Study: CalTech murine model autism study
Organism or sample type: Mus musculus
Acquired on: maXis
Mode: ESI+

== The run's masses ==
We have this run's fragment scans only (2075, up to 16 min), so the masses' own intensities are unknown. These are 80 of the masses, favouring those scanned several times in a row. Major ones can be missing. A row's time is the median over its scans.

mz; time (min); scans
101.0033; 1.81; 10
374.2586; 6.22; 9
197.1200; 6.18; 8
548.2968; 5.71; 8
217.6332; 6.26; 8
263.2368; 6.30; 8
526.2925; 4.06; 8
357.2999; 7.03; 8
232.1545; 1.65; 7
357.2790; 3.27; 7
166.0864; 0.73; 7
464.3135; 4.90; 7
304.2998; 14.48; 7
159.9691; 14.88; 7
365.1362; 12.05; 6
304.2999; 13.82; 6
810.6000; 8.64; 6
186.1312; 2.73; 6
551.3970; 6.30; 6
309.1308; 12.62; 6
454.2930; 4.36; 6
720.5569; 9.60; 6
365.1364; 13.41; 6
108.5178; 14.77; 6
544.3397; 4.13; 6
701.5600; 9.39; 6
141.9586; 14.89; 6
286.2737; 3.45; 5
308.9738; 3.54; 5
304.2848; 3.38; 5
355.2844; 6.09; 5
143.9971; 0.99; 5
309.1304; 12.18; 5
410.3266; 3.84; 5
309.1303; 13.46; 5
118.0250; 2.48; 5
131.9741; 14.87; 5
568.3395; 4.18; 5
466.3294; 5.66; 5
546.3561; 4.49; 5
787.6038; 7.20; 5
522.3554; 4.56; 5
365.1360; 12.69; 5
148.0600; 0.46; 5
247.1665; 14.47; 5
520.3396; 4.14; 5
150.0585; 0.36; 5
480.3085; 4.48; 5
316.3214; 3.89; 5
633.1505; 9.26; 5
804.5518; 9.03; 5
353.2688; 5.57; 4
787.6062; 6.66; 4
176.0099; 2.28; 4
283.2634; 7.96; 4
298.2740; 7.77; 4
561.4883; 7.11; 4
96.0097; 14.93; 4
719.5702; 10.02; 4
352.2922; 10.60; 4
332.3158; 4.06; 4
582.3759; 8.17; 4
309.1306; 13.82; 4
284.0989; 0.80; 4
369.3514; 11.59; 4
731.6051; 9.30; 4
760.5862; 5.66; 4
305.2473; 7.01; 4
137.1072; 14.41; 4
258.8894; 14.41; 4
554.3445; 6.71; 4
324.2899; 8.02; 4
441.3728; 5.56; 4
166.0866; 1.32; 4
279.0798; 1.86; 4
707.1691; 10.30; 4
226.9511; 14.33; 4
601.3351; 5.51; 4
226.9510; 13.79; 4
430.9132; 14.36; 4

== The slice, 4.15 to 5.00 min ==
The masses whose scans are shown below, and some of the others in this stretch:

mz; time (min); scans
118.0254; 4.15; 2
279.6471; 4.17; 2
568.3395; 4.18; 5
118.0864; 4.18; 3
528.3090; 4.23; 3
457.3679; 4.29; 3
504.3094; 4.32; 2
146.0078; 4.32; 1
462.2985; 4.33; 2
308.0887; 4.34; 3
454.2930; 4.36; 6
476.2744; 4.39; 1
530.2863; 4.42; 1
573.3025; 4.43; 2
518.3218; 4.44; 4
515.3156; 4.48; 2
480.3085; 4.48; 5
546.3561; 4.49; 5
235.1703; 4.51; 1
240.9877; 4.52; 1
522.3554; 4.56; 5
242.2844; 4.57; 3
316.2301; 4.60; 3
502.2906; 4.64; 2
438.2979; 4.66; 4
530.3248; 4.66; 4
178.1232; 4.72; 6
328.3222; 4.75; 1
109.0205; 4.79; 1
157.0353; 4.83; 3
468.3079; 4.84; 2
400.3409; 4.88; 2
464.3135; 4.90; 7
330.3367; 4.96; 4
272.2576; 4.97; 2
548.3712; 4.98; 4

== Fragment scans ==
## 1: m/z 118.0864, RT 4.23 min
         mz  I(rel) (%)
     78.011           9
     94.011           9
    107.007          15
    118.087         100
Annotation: The ion is C5H12NO2+. This scan alone may not settle the call.

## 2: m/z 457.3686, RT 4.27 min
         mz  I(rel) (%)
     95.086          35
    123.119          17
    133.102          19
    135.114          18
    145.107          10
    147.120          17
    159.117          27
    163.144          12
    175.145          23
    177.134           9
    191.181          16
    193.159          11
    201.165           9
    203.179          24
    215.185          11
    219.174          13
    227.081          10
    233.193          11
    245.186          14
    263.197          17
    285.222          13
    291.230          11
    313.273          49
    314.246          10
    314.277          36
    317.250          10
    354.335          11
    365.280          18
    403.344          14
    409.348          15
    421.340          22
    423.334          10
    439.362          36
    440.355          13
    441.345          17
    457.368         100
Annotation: Ion formula probably C30H49O3+.

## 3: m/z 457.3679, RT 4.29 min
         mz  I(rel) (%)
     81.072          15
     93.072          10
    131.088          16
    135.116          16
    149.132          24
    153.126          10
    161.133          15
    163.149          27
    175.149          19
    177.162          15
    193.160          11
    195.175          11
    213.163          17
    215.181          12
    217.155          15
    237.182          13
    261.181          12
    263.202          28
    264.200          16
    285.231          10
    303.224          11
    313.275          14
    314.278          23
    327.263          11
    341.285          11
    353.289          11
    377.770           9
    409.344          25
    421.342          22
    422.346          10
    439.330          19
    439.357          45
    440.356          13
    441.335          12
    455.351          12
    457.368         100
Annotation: The ion is C30H49O3+.

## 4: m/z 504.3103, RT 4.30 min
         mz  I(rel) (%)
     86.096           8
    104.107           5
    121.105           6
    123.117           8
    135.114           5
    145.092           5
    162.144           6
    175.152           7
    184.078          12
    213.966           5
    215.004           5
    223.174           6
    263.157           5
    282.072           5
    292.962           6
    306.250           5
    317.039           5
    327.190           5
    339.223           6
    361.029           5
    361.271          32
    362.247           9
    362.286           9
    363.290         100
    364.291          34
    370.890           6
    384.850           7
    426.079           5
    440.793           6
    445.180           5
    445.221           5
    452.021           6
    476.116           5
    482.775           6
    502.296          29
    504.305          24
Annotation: Ion formula probably C25H47NO7P+. This scan alone may not settle the call.

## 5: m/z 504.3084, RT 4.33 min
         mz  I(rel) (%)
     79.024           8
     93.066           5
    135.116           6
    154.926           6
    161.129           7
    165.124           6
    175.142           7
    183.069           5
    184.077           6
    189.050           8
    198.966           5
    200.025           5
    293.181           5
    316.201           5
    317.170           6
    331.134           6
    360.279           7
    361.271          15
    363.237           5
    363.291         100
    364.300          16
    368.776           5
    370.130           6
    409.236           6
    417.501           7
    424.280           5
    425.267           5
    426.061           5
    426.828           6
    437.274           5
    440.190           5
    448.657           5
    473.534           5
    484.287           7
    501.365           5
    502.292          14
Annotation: Ion formula probably C25H47NO7P+.
Peak assignments:
- 135.116 C10H15+
- 409.236 C19H38O7P+ (loss of C6H9N)
- 425.267 C20H42O7P+ (loss of C5H5N)

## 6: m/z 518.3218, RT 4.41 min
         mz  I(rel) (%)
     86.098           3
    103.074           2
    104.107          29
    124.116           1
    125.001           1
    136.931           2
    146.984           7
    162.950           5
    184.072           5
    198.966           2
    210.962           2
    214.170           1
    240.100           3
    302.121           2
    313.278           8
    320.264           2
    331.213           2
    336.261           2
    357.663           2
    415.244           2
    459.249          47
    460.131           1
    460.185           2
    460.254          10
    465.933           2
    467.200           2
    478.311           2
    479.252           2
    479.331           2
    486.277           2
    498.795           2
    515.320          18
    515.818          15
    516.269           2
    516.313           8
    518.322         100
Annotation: Probably LPC 16:0, C24H50NO7P, as [M+Na]+.
Peak assignments:
- 104.107 C5H14NO+
- 146.984 C4H4O4P+
- 459.249 C21H41NaO7P+ (loss of C3H9N)
- 518.322 precursor

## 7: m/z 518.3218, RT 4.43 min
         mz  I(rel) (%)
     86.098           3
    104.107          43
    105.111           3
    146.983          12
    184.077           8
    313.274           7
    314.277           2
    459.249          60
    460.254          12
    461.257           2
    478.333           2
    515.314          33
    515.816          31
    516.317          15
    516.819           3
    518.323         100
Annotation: A weak lead: LPC 16:0, C24H50NO7P, [M+Na]+. This scan alone may not settle the call.
Peak assignments:
- 104.107 C5H14NO+
- 146.983 C2H5NaO4P+
- 313.274 C19H37O3+
- 459.249 C21H41NaO7P+ (loss of C3H9N)
- 518.323 precursor

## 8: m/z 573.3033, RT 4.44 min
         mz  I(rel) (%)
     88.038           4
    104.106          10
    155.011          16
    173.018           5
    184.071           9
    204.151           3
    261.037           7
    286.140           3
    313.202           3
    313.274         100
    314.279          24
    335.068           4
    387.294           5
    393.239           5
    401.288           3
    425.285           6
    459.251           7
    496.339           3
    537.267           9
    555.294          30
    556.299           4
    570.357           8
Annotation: A weak lead: LPI 16:0, C25H49O12P, [M+H]+. This scan alone may not settle the call.
Peak assignments:
- 155.011 C3H8O5P+
- 261.037 C6H14O9P+
- 313.274 C19H37O3+
- 393.239 C19H38O6P+ (loss of C6H12O6)
- 459.251 C23H40O7P+
- 555.294 C25H48O11P+ (loss of H2O)

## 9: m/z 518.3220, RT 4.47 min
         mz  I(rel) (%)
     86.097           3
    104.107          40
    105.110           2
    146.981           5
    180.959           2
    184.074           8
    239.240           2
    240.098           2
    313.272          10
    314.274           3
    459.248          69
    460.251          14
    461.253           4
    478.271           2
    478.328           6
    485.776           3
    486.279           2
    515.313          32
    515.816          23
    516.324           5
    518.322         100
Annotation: Probably LPC 16:0, C24H50NO7P, as [M+Na]+.
Peak assignments:
- 86.097 C5H12N+
- 104.107 C5H14NO+
- 146.981 C2H5NaO4P+
- 459.248 C21H41NaO7P+ (loss of C3H9N)
- 518.322 precursor

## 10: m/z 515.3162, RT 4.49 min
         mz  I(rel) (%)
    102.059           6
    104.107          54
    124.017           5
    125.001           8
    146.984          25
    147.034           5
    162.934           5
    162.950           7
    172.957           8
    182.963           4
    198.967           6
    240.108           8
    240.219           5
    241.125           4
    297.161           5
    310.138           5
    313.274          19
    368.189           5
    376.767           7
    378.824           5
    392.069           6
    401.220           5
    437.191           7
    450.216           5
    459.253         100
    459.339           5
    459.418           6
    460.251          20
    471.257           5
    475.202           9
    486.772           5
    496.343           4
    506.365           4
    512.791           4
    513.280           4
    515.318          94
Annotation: Precursor loses C4H8 to 459.253. Low-mass fragments fit 104.107 C5H14NO+. Often a marker: 104.107 (choline); isomers are possible.

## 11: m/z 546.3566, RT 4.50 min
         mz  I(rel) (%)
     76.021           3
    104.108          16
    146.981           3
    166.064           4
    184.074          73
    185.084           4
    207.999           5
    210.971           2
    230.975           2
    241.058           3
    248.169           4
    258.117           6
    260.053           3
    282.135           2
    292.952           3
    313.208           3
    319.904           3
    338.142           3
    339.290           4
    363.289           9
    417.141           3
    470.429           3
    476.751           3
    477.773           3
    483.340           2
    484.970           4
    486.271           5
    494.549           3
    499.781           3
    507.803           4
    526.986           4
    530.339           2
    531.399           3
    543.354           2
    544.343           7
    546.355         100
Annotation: Ion formula probably C28H53NO7P+.
Peak assignments:
- 104.108 C5H14NO+
- 166.064 C5H13NO3P+
- 184.074 C5H15NO4P+
- 339.290 C21H39O3+
- 363.289 C23H39O3+ (loss of C5H14NO4P)
- 546.355 precursor

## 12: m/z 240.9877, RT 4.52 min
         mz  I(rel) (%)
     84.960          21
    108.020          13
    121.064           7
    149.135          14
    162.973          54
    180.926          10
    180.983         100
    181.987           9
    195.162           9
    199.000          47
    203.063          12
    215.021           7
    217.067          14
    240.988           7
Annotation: Likely inorganic or metal-containing ion.

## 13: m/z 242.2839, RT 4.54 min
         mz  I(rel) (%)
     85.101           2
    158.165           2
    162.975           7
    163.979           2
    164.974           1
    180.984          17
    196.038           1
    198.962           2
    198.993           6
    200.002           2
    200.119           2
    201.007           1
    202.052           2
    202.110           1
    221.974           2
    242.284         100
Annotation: Ion formula probably C16H36N+.

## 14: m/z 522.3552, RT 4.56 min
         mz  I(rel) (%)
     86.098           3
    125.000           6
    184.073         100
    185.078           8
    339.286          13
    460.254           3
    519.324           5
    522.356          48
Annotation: The ion is C26H53NO7P+. Likely class: Glycerophospholipids. This scan alone may not settle the call.
Peak assignments:
- 125.000 C2H6O4P+
- 184.073 C5H15NO4P+
- 522.356 precursor

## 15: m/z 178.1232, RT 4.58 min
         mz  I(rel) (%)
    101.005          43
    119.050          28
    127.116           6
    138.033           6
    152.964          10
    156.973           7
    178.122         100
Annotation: The ion is C11H16NO+. This scan alone may not settle the call.

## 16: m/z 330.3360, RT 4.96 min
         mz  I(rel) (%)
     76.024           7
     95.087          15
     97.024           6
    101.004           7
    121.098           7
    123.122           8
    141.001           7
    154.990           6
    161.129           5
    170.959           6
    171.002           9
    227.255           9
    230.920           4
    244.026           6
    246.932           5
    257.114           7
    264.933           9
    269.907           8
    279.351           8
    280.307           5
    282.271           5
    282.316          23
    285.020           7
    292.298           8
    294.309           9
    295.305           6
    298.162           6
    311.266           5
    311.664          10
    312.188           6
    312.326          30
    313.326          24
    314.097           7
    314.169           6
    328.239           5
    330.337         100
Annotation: Ion formula probably C20H44NO2+.

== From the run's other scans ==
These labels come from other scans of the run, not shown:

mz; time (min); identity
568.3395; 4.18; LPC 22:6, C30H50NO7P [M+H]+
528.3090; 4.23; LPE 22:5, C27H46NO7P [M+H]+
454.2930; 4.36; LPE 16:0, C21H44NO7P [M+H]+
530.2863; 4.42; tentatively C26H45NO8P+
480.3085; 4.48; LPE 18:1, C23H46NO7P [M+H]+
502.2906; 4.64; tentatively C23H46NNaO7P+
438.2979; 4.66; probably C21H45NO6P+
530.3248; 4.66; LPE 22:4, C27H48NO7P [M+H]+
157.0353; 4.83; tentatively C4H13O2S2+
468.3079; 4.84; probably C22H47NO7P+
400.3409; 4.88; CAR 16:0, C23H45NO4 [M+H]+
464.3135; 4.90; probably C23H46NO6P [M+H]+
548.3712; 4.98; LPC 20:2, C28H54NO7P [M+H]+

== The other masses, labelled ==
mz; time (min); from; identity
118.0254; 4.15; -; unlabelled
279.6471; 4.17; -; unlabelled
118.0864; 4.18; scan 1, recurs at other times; probably C5H12NO2+ (perhaps background, or a peak's tail)
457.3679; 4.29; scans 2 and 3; tentatively C30H49O3+
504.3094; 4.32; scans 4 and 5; tentatively C25H47NO7P+
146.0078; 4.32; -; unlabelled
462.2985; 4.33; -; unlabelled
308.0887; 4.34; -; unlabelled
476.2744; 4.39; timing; probably [M+Na]+ of the molecule that gives 454.2930 (LPE 16:0)
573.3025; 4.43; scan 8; tentatively LPI 16:0, C25H49O12P [M+H]+
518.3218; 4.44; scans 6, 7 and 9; likely LPC 16:0, C24H50NO7P [M+Na]+
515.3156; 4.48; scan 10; unlabelled
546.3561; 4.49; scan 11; tentatively C28H53NO7P+
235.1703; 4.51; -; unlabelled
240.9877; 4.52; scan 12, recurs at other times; probably an inorganic or metal-containing ion (perhaps background, or a peak's tail)
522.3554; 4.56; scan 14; probably C26H53NO7P+
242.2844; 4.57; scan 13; tentatively C16H36N+
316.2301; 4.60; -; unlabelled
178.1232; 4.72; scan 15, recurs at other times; probably C11H16NO+ (perhaps background, or a peak's tail)
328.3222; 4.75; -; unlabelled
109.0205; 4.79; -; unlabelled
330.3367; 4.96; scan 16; tentatively C20H44NO2+
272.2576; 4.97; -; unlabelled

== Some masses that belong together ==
- At 4.36 min, 2 masses probably come from one molecule, LPE 16:0 (C21H44NO7P): 454.2930 [M+H]+ and 476.2744 [M+Na]+.